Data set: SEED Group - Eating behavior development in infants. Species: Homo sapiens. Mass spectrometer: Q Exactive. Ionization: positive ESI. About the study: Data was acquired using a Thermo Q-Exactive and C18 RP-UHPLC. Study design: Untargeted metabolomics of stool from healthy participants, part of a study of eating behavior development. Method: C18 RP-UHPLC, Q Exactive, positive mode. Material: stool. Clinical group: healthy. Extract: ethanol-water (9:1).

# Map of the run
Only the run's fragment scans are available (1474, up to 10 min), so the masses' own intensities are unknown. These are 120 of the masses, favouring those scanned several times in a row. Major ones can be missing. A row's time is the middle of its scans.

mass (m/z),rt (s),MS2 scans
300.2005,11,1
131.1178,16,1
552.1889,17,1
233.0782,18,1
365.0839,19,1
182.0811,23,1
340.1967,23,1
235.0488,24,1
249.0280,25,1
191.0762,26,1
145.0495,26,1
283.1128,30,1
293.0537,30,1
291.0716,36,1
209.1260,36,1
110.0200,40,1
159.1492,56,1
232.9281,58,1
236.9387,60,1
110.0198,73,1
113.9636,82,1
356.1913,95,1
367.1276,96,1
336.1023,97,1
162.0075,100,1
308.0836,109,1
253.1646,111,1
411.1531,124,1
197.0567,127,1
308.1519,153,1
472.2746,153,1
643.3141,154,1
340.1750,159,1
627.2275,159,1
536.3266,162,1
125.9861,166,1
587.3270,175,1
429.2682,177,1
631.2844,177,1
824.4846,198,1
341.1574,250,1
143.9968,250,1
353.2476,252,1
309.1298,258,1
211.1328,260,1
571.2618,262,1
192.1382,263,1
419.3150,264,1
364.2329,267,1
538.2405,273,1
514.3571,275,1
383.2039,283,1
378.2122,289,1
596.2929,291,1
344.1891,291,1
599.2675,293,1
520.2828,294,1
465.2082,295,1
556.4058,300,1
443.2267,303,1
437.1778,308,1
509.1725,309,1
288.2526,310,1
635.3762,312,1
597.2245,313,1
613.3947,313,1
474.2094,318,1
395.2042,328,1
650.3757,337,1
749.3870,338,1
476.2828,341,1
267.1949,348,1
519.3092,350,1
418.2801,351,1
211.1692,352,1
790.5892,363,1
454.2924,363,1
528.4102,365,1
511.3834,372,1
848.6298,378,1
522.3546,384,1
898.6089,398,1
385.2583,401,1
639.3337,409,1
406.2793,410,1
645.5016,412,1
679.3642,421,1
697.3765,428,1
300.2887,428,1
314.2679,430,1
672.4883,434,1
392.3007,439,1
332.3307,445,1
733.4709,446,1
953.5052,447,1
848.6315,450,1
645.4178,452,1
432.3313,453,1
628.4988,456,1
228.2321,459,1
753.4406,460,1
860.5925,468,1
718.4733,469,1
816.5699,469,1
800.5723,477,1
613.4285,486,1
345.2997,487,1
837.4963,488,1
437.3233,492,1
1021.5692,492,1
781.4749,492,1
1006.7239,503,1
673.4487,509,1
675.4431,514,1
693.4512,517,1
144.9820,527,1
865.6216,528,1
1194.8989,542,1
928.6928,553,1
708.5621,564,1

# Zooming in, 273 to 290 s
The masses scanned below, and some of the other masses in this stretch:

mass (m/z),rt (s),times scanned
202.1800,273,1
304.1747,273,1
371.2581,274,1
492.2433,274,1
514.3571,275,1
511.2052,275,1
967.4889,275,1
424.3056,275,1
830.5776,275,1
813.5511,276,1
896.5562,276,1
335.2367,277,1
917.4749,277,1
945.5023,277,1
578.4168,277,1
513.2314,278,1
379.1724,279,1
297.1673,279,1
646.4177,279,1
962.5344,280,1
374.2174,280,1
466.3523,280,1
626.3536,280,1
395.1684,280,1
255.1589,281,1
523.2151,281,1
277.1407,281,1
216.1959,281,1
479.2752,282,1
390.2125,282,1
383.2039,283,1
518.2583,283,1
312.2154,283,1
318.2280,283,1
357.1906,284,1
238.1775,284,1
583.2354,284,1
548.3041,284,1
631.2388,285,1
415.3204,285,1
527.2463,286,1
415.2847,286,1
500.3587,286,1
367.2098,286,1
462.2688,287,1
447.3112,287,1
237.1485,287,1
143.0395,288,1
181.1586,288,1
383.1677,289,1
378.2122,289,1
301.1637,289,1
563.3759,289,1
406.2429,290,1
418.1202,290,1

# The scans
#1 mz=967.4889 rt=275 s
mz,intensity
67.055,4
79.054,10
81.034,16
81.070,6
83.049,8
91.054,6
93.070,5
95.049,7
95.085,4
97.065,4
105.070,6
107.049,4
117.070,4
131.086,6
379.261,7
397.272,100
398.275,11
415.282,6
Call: Tentatively CC(CCC(=O)O)C1CCC2C3CCC4CC(OS(=O)(=O)O)CCC4(C)C3CC(O)C12C or a related isomer (C24H40O7S, [2M+Na]+). Another ion of the same compound would help confirm this. Confidence 0.55.
Annotated peaks: m/z 79.054 C6H7+; m/z 81.034 C5H5O+; m/z 81.070 C6H9+; m/z 83.049 C5H7O+; m/z 91.054 C7H7+; m/z 93.070 C7H9+; m/z 95.049 C6H7O+; m/z 95.085 C7H11+; m/z 105.070 C8H9+; m/z 107.049 C7H7O+; m/z 131.086 C10H11+; m/z 379.261 C24H36NaO2+; m/z 397.272 C24H38NaO3+; m/z 415.282 C24H40NaO4+

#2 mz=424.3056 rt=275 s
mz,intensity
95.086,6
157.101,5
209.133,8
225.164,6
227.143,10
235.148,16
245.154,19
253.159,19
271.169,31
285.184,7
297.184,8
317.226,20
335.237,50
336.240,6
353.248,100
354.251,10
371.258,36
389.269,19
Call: Tentatively 7-Ketodeoxycholic acid, CC(CCC(=O)O)C1CCC2C3C(=O)CC4CC(O)CCC4(C)C3CC(O)C12C (C24H38O5, [M+NH4]+). Confidence 0.67. Likely class: Steroids and steroid derivatives.
Annotated peaks: m/z 95.086 C7H11+; m/z 157.101 C12H13+; m/z 209.133 C16H17+; m/z 225.164 C17H21+; m/z 227.143 C16H19O+; m/z 335.237 C24H31O+; m/z 353.248 C24H33O2+; m/z 371.258 C24H35O3+; m/z 389.269 C24H37O4+
Ranked candidates for C24H38O5 [M+NH4]+: 7-Ketodeoxycholic acid, CC(CCC(=O)O)C1CCC2C3C(=O)CC4CC(O)CCC4(C)C3CC(O)C12C, p=0.67; other, p=0.33

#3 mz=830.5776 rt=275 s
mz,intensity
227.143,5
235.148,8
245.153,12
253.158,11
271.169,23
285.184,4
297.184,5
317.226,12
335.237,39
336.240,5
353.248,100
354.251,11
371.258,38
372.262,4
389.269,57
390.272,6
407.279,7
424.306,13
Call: Elutes with scan 2, and the two masses fit one molecule, C24H38O5, as [M+NH4]+ there and [2M+NH4]+ here. From this scan alone: Tentatively CC(CCC(=O)O)C1CCC2C3C(=O)C(O)C4CC(O)CCC4(C)C3CCC12C or a related isomer (C24H38O5, [2M+NH4]+). Another ion of the same compound would help confirm this. Confidence 0.61.
Annotated peaks: m/z 227.143 C16H19O+; m/z 235.148 C18H19+; m/z 245.153 C16H21O2+; m/z 253.158 C18H21O+; m/z 271.169 C18H23O2+; m/z 285.184 C19H25O2+; m/z 297.184 C20H25O2+; m/z 317.226 C24H29+; m/z 335.237 C24H31O+; m/z 353.248 C24H33O2+; m/z 371.258 C24H35O3+; m/z 389.269 C24H37O4+; m/z 407.279 C24H39O5+; m/z 424.306 C24H42NO5+

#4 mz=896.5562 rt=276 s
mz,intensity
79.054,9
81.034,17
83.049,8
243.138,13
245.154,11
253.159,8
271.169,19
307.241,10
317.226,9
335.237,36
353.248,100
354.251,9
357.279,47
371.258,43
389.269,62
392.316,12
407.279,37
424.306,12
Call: Fragments with one fitting formula: 83.049 C5H7O+, 81.034 C5H5O+, 79.054 C6H7+. No formula scored well. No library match.

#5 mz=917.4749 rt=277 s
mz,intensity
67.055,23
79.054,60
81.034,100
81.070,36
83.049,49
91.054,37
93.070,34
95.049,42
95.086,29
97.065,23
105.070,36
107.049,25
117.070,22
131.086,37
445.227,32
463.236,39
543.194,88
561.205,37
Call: Fragments with one fitting formula: 131.086 C10H11+, 117.070 C9H9+, 107.049 C7H7O+, 105.070 C8H9+, 97.065 C6H9O+, 95.086 C7H11+, 95.049 C6H7O+, 93.070 C7H9+, 91.054 C7H7+, 83.049 C5H7O+, 81.070 C6H9+, 81.034 C5H5O+, 79.054 C6H7+, 67.055 C5H7+. No formula scored well. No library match.

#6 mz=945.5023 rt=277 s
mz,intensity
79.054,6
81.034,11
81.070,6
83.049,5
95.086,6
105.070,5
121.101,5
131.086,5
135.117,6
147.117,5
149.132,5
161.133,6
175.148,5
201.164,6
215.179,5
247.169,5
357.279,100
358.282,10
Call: Ion formula probably C48H81O14S2+. This scan alone may not settle the call. Confidence 0.58.
Annotated peaks: m/z 79.054 C6H7+; m/z 81.034 C5H5O+; m/z 81.070 C6H9+; m/z 83.049 C5H7O+; m/z 95.086 C7H11+; m/z 105.070 C8H9+; m/z 131.086 C10H11+; m/z 135.117 C10H15+; m/z 147.117 C11H15+; m/z 149.132 C11H17+; m/z 161.133 C12H17+; m/z 175.148 C13H19+; m/z 201.164 C15H21+; m/z 215.179 C16H23+; m/z 247.169 C16H23O2+; m/z 357.279 C24H37O2+
Ranked candidates for C24H40O7S [2M+H]+: Ursodeoxycholic acid 3-sulfate, CC(CCC(=O)O)C1CCC2C3C(O)CC4CC(OS(=O)(=O)O)CCC4(C)C3CCC12C, p=0.07; CC(CCC(=O)O)C1CCC2C3CCC4CC(OS(=O)(=O)O)CCC4(C)C3CC(O)C12C, p=0.06; deoxycholic acid 12-sulfate, CC(CCC(=O)O)C1CCC2C3CCC4CC(O)CCC4(C)C3CC(OS(=O)(=O)O)C12C, p=0.03; other, p=0.84

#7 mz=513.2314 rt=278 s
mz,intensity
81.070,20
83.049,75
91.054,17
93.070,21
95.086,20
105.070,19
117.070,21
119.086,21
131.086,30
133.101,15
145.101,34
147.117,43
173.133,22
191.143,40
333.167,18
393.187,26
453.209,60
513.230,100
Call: C23H38NaO11+; most likely C23H38O11 as [M+Na]+. No structure assigned. Another ion of the same compound would help confirm this. Confidence 0.71.
Annotated peaks: m/z 81.070 C6H9+; m/z 83.049 C5H7O+; m/z 91.054 C7H7+; m/z 93.070 C7H9+; m/z 95.086 C7H11+; m/z 105.070 C8H9+; m/z 117.070 C9H9+; m/z 119.086 C9H11+; m/z 131.086 C10H11+; m/z 145.101 C11H13+; m/z 147.117 C11H15+; m/z 173.133 C13H17+; m/z 191.143 C13H19O+; m/z 333.167 C17H26NaO5+; m/z 393.187 C19H30NaO7+; m/z 453.209 C21H34NaO9+; m/z 513.230 precursor

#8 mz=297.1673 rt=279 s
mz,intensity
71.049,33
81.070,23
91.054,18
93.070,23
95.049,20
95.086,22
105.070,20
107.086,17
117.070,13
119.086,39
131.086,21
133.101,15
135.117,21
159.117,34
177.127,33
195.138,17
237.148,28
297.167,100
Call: Ion formula probably C14H26NaO5+. Another ion of the same compound would help confirm this. Confidence 0.84.
Annotated peaks: m/z 71.049 C4H7O+; m/z 81.070 C6H9+; m/z 91.054 C7H7+; m/z 93.070 C7H9+; m/z 95.049 C6H7O+; m/z 95.086 C7H11+; m/z 105.070 C8H9+; m/z 107.086 C8H11+; m/z 117.070 C9H9+; m/z 119.086 C9H11+; m/z 131.086 C10H11+; m/z 135.117 C10H15+; m/z 159.117 C12H15+; m/z 177.127 C12H17O+; m/z 195.138 C12H19O2+; m/z 237.148 C14H21O3+; m/z 297.167 precursor

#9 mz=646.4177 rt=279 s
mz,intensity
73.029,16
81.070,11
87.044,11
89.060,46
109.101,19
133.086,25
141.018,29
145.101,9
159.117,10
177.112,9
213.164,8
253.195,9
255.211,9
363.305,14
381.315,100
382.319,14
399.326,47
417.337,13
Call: C33H60NO11+; most likely C33H56O11 as [M+NH4]+. No structure assigned. Confidence 0.93. Likely class: Steroids and steroid derivatives.
Annotated peaks: m/z 73.029 C3H5O2+; m/z 81.070 C6H9+; m/z 87.044 C4H7O2+; m/z 89.060 C4H9O2+; m/z 109.101 C8H13+; m/z 141.018 C6H5O4+; m/z 145.101 C11H13+; m/z 159.117 C12H15+; m/z 177.112 C8H17O4+; m/z 213.164 C16H21+; m/z 253.195 C19H25+; m/z 255.211 C19H27+; m/z 417.337 C27H45O3+

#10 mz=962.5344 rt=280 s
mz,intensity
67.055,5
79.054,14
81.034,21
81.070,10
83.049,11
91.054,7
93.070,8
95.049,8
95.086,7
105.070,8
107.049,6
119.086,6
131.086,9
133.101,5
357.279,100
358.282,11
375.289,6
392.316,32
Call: Appears at about the same time as scan 1, and together they fit one molecule, C24H40O7S, as [2M+Na]+ there and [2M+NH4]+ here. The ion is then C48H84NO14S2+.
Annotated peaks: m/z 67.055 C5H7+; m/z 79.054 C6H7+; m/z 81.034 C5H5O+; m/z 81.070 C6H9+; m/z 83.049 C5H7O+; m/z 91.054 C7H7+; m/z 93.070 C7H9+; m/z 95.049 C6H7O+; m/z 95.086 C7H11+; m/z 105.070 C8H9+; m/z 107.049 C7H7O+; m/z 119.086 C9H11+; m/z 131.086 C10H11+; m/z 357.279 C24H37O2+; m/z 375.289 C24H39O3+; m/z 392.316 C24H42NO3+

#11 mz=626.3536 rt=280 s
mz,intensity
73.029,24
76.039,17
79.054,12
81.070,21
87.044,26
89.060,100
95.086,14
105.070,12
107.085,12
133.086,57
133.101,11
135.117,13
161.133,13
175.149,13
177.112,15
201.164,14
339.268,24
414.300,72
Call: Tentatively Glycochenodeoxycholic acid 3-glucuronide, CC(CCC(=O)NCC(=O)O)C1CCC2C3C(O)CC4CC(OC5OC(C(=O)O)C(O)C(O)C5O)CCC4(C)C3CCC12C or a related isomer (C32H51NO11, [M+H]+). Confidence 0.51.
Annotated peaks: m/z 73.029 C3H5O2+; m/z 76.039 C2H6NO2+; m/z 79.054 C6H7+; m/z 81.070 C6H9+; m/z 87.044 C4H7O2+; m/z 89.060 C4H9O2+; m/z 95.086 C7H11+; m/z 105.070 C8H9+; m/z 107.085 C8H11+; m/z 135.117 C10H15+; m/z 161.133 C12H17+; m/z 175.149 C13H19+; m/z 177.112 C8H17O4+; m/z 201.164 C15H21+; m/z 339.268 C24H35O+; m/z 414.300 C26H40NO3+
Ranked candidates for C32H51NO11 [M+H]+: Glycochenodeoxycholic acid 3-glucuronide, CC(CCC(=O)NCC(=O)O)C1CCC2C3C(O)CC4CC(OC5OC(C(=O)O)C(O)C(O)C5O)CCC4(C)C3CCC12C, p=0.13; other, p=0.87

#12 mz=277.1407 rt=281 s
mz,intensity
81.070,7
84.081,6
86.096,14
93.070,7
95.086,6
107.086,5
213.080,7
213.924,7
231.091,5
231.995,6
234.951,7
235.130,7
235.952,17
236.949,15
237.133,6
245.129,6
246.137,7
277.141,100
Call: Losses from the precursor: C2H2O to 235.130. Fragments with one fitting formula: 107.086 C8H11+, 95.086 C7H11+, 93.070 C7H9+, 86.096 C5H12N+, 84.081 C5H10N+, 81.070 C6H9+. No formula scored well. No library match.

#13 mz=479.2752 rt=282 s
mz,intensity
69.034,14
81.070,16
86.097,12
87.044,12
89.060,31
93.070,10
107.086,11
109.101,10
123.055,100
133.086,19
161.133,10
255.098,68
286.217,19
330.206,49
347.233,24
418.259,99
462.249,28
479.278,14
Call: Ion formula probably C25H39N2O7+. Confidence 0.88.
Annotated peaks: m/z 69.034 C4H5O+; m/z 81.070 C6H9+; m/z 86.097 C5H12N+; m/z 87.044 C4H7O2+; m/z 93.070 C7H9+; m/z 107.086 C8H11+; m/z 109.101 C8H13+; m/z 123.055 C6H7N2O+; m/z 161.133 C12H17+; m/z 255.098 C11H15N2O5+; m/z 286.217 C19H28NO+; m/z 330.206 C20H28NO3+; m/z 347.233 C20H31N2O3+; m/z 418.259 C24H36NO5+; m/z 462.249 C25H36NO7+; m/z 479.278 precursor

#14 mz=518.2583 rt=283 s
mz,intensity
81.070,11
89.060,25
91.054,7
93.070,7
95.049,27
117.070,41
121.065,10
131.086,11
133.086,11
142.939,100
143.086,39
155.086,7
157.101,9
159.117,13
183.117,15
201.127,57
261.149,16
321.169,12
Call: C24H40NO11+; most likely C24H36O11 as [M+NH4]+. No structure assigned. Confidence 0.97.
Annotated peaks: m/z 81.070 C6H9+; m/z 89.060 C4H9O2+; m/z 91.054 C7H7+; m/z 93.070 C7H9+; m/z 95.049 C6H7O+; m/z 117.070 C9H9+; m/z 121.065 C8H9O+; m/z 131.086 C10H11+; m/z 143.086 C11H11+; m/z 155.086 C12H11+; m/z 157.101 C12H13+; m/z 159.117 C12H15+; m/z 183.117 C14H15+; m/z 201.127 C14H17O+; m/z 261.149 C16H21O3+; m/z 321.169 C18H25O5+

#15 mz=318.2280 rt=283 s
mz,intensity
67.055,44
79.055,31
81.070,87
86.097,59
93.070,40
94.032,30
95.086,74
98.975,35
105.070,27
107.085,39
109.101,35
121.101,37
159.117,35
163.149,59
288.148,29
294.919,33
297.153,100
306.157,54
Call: Ion formula probably C16H32NO5+. This scan alone may not settle the call. Confidence 0.66.
Annotated peaks: m/z 67.055 C5H7+; m/z 79.055 C6H7+; m/z 81.070 C6H9+; m/z 93.070 C7H9+; m/z 95.086 C7H11+; m/z 105.070 C8H9+; m/z 107.085 C8H11+; m/z 109.101 C8H13+; m/z 159.117 C12H15+; m/z 163.149 C12H19+

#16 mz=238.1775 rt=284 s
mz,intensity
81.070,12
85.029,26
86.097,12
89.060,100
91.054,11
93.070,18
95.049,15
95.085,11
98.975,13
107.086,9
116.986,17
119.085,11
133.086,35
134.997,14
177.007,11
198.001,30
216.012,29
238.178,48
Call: C12H25NNaO2+; most likely C12H25NO2 as [M+Na]+. No structure assigned. Another ion of the same compound would help confirm this. Confidence 0.87.
Annotated peaks: m/z 81.070 C6H9+; m/z 85.029 C4H5O2+; m/z 86.097 C5H12N+; m/z 91.054 C7H7+; m/z 93.070 C7H9+; m/z 95.049 C6H7O+; m/z 95.085 C7H11+; m/z 107.086 C8H11+; m/z 119.085 C9H11+; m/z 238.178 precursor

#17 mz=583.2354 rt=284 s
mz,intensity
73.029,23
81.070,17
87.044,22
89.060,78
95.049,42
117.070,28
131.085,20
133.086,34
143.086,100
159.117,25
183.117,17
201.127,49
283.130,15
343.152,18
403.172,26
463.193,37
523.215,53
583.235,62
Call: Ion formula probably C26H40NaO13+. Confidence 0.74.
Annotated peaks: m/z 73.029 C3H5O2+; m/z 81.070 C6H9+; m/z 87.044 C4H7O2+; m/z 89.060 C4H9O2+; m/z 95.049 C6H7O+; m/z 117.070 C9H9+; m/z 131.085 C10H11+; m/z 143.086 C11H11+; m/z 159.117 C12H15+; m/z 183.117 C14H15+; m/z 201.127 C14H17O+; m/z 283.130 C16H20NaO3+; m/z 343.152 C18H24NaO5+; m/z 403.172 C20H28NaO7+; m/z 463.193 C22H32NaO9+; m/z 523.215 C24H36NaO11+; m/z 583.235 precursor

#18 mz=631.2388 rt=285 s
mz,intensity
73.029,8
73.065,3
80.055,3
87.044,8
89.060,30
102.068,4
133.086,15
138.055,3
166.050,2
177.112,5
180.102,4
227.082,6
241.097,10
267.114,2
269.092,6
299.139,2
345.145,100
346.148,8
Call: Fragments with one fitting formula: 89.060 C4H9O2+, 87.044 C4H7O2+, 73.029 C3H5O2+. Formula candidates: C33H35N4O9+, score 0.09. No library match.

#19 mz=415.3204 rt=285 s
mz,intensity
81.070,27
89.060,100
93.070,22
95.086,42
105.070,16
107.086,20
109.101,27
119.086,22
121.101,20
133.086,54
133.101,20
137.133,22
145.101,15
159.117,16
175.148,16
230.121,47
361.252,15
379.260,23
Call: C27H43O3+; most likely C27H42O3 as [M+H]+. No structure assigned. Confidence 0.73.
Annotated peaks: m/z 81.070 C6H9+; m/z 93.070 C7H9+; m/z 95.086 C7H11+; m/z 105.070 C8H9+; m/z 107.086 C8H11+; m/z 109.101 C8H13+; m/z 119.086 C9H11+; m/z 137.133 C10H17+; m/z 145.101 C11H13+; m/z 159.117 C12H15+; m/z 175.148 C13H19+

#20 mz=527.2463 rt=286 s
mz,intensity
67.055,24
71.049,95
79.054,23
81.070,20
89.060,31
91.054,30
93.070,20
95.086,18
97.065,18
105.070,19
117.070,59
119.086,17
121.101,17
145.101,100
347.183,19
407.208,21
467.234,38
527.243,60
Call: Losses from the precursor: C6H12O6 to 347.183. Fragments with one fitting formula: 145.101 C11H13+, 119.086 C9H11+, 117.070 C9H9+, 105.070 C8H9+, 97.065 C6H9O+, 95.086 C7H11+, 93.070 C7H9+, 91.054 C7H7+, 89.060 C4H9O2+, 81.070 C6H9+, 79.054 C6H7+, 71.049 C4H7O+, 67.055 C5H7+. No formula scored well. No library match.

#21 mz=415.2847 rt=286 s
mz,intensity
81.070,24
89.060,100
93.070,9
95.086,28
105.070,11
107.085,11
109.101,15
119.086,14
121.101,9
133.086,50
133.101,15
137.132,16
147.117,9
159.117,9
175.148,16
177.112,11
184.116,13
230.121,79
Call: Ion formula probably C26H39O4+. This scan alone may not settle the call. Confidence 0.75.
Annotated peaks: m/z 81.070 C6H9+; m/z 93.070 C7H9+; m/z 95.086 C7H11+; m/z 105.070 C8H9+; m/z 107.085 C8H11+; m/z 109.101 C8H13+; m/z 119.086 C9H11+; m/z 137.132 C10H17+; m/z 147.117 C11H15+; m/z 159.117 C12H15+; m/z 175.148 C13H19+

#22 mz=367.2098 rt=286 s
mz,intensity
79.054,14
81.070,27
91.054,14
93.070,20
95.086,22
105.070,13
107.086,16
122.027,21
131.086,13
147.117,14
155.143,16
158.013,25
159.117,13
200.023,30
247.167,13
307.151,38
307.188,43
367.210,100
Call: Fragments with one fitting formula: 159.117 C12H15+, 155.143 C10H19O+, 147.117 C11H15+, 131.086 C10H11+, 107.086 C8H11+, 105.070 C8H9+, 95.086 C7H11+, 93.070 C7H9+, 91.054 C7H7+, 81.070 C6H9+, 79.054 C6H7+. No formula scored well. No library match.

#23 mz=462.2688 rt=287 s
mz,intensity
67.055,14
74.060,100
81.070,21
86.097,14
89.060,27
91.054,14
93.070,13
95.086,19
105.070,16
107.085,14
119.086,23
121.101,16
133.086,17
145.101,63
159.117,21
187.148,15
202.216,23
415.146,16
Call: Ion formula probably C26H40NO4S+. This spectrum alone may not be enough to confirm it. Confidence 0.50.
Annotated peaks: m/z 67.055 C5H7+; m/z 74.060 C3H8NO+; m/z 81.070 C6H9+; m/z 86.097 C5H12N+; m/z 91.054 C7H7+; m/z 93.070 C7H9+; m/z 95.086 C7H11+; m/z 105.070 C8H9+; m/z 107.085 C8H11+; m/z 119.086 C9H11+; m/z 145.101 C11H13+; m/z 159.117 C12H15+; m/z 187.148 C14H19+; m/z 202.216 C12H28NO+

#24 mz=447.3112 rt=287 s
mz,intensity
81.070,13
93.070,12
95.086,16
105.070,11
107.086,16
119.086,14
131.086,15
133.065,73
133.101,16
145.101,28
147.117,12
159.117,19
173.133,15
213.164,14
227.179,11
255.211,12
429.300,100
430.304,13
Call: Level 3: related to the [M+H-2H2O]+ ion of a known compound, COC(=O)C(CO)CCCC(C)C1CCC2C3C(O)CC4CC(O)CCC4(C)C3CC(O)C12C, with +O -CH2 (+1.9793 Da). Ion formula C27H43O5+. The link is tentative.
Annotated peaks: m/z 95.086 C7H11+; m/z 105.070 C8H9+; m/z 107.086 C8H11+; m/z 119.086 C9H11+; m/z 131.086 C10H11+; m/z 133.065 C9H9O+; m/z 145.101 C11H13+; m/z 147.117 C11H15+; m/z 159.117 C12H15+; m/z 173.133 C13H17+; m/z 213.164 C16H21+; m/z 227.179 C17H23+; m/z 255.211 C19H27+; m/z 429.300 C27H41O4+

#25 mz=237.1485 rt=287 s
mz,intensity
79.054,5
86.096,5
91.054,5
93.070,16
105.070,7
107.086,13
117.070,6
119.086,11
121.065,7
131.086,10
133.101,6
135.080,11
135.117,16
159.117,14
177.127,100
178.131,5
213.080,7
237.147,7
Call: C14H21O3+; most likely C14H20O3 as [M+H]+. No structure assigned. Confidence 0.81.
Annotated peaks: m/z 79.054 C6H7+; m/z 91.054 C7H7+; m/z 93.070 C7H9+; m/z 105.070 C8H9+; m/z 107.086 C8H11+; m/z 117.070 C9H9+; m/z 119.086 C9H11+; m/z 121.065 C8H9O+; m/z 131.086 C10H11+; m/z 135.080 C9H11O+; m/z 135.117 C10H15+; m/z 159.117 C12H15+; m/z 177.127 C12H17O+; m/z 237.147 precursor

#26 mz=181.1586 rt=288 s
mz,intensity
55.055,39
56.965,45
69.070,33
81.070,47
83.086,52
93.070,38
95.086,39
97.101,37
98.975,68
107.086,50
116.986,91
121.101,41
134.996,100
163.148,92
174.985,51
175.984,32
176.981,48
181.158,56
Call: Losses from the precursor: H2O to 163.148. Fragments with one fitting formula: 163.148 C12H19+, 107.086 C8H11+, 97.101 C7H13+, 95.086 C7H11+, 93.070 C7H9+, 83.086 C6H11+, 81.070 C6H9+, 69.070 C5H9+, 55.055 C4H7+. No formula scored well. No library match.

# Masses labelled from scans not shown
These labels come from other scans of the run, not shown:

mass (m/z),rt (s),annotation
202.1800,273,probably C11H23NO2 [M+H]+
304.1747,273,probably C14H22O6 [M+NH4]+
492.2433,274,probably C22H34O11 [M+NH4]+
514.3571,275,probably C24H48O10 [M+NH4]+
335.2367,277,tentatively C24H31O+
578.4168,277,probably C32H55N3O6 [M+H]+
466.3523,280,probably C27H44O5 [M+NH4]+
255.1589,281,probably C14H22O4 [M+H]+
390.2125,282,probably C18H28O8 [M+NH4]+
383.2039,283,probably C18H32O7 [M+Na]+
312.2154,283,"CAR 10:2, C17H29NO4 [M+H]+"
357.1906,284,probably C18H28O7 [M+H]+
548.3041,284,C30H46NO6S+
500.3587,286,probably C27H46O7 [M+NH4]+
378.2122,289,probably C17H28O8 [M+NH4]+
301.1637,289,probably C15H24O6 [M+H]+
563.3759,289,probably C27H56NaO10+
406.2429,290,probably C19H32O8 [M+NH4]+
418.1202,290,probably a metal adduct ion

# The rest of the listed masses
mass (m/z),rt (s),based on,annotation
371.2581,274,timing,probably [M+H-2H2O]+ of the molecule that gives 424.3056 (tentatively 7-Ketodeoxycholic acid)
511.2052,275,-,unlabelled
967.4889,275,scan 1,"tentatively CC(CCC(=O)O)C1CCC2C3CCC4CC(OS(=O)(=O)O)CCC4(C)C3CC(O)C12C or an isomer, C24H40O7S [2M+Na]+"
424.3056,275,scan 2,"tentatively 7-Ketodeoxycholic acid, C24H38O5 [M+NH4]+"
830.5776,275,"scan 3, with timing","tentatively CC(CCC(=O)O)C1CCC2C3C(=O)C(O)C4CC(O)CCC4(C)C3CCC12C or an isomer, C24H38O5 [2M+NH4]+, though it may just be [2M+NH4]+ of the molecule that gives 424.3056 (tentatively 7-Ketodeoxycholic acid)"
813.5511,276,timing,probably [2M+H]+ of the molecule that gives 424.3056 (tentatively 7-Ketodeoxycholic acid)
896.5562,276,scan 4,unlabelled
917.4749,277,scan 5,unlabelled
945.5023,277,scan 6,tentatively C48H81O14S2+
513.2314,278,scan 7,probably C23H38O11 [M+Na]+
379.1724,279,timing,probably [M+Na]+ of the molecule that gives 357.1906 (C18H28O7)
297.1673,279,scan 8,tentatively C14H26NaO5+
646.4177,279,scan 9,probably C33H56O11 [M+NH4]+
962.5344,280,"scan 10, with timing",probably [2M+NH4]+ of the molecule that gives 967.4889 (C24H40O7S)
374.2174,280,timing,probably [M+NH4]+ of the molecule that gives 357.1906 (C18H28O7)
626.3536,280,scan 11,"tentatively Glycochenodeoxycholic acid 3-glucuronide or an isomer, C32H51NO11 [M+H]+"
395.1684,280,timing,probably [M+Na]+ of the molecule that gives 390.2125 (C18H28O8)
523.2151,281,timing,probably [M+Na]+ of the molecule that gives 518.2583 (C24H36O11)
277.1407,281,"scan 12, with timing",probably [M+Na]+ of the molecule that gives 255.1589 (C14H22O4)
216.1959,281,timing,probably [M+H]+ of the molecule that gives 238.1775 (C12H25NO2)
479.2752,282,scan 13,tentatively C25H39N2O7+
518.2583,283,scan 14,probably C24H36O11 [M+NH4]+
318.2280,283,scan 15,tentatively C16H32NO5+
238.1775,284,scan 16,probably C12H25NO2 [M+Na]+
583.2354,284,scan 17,tentatively C26H40NaO13+
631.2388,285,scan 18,unlabelled
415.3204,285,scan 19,probably C27H42O3 [M+H]+
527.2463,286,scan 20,unlabelled
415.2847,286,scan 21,tentatively C26H39O4+
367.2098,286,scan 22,unlabelled
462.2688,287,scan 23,tentatively C26H40NO4S+
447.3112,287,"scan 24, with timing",probably [M+H-2H2O]+ of the molecule that gives 500.3587 (C27H46O7)
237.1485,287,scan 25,probably C14H20O3 [M+H]+
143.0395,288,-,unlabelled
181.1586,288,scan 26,unlabelled
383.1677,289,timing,probably [M+Na]+ of the molecule that gives 378.2122 (C17H28O8)

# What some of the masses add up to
- At 275 s, 2 masses probably come from one molecule, tentatively CC(CCC(=O)O)C1CCC2C3CCC4CC(OS(=O)(=O)O)CCC4(C)C3CC(O)C12C or an isomer (C24H40O7S): 967.4889 [2M+Na]+ and 962.5344 [2M+NH4]+.
- At 275 s, 3 masses probably come from one molecule, tentatively 7-Ketodeoxycholic acid (C24H38O5): 424.3056 [M+NH4]+, 371.2581 [M+H-2H2O]+ and 813.5511 [2M+H]+.
- At 281 s, 2 masses probably come from one molecule, C14H22O4: 255.1589 [M+H]+ and 277.1407 [M+Na]+.
- At 282 s, 2 masses probably come from one molecule, C18H28O8: 390.2125 [M+NH4]+ and 395.1684 [M+Na]+.
- At 283 s, 2 masses probably come from one molecule, C24H36O11: 518.2583 [M+NH4]+ and 523.2151 [M+Na]+.
- At 284 s, 3 masses probably come from one molecule, C18H28O7: 357.1906 [M+H]+, 379.1724 [M+Na]+ and 374.2174 [M+NH4]+.
- At 284 s, 2 masses probably come from one molecule, C12H25NO2: 238.1775 [M+Na]+ and 216.1959 [M+H]+.
- At 286 s, 2 masses probably come from one molecule, C27H46O7: 500.3587 [M+NH4]+ and 447.3112 [M+H-2H2O]+.
- At 289 s, 2 masses probably come from one molecule, C17H28O8: 378.2122 [M+NH4]+ and 383.1677 [M+Na]+.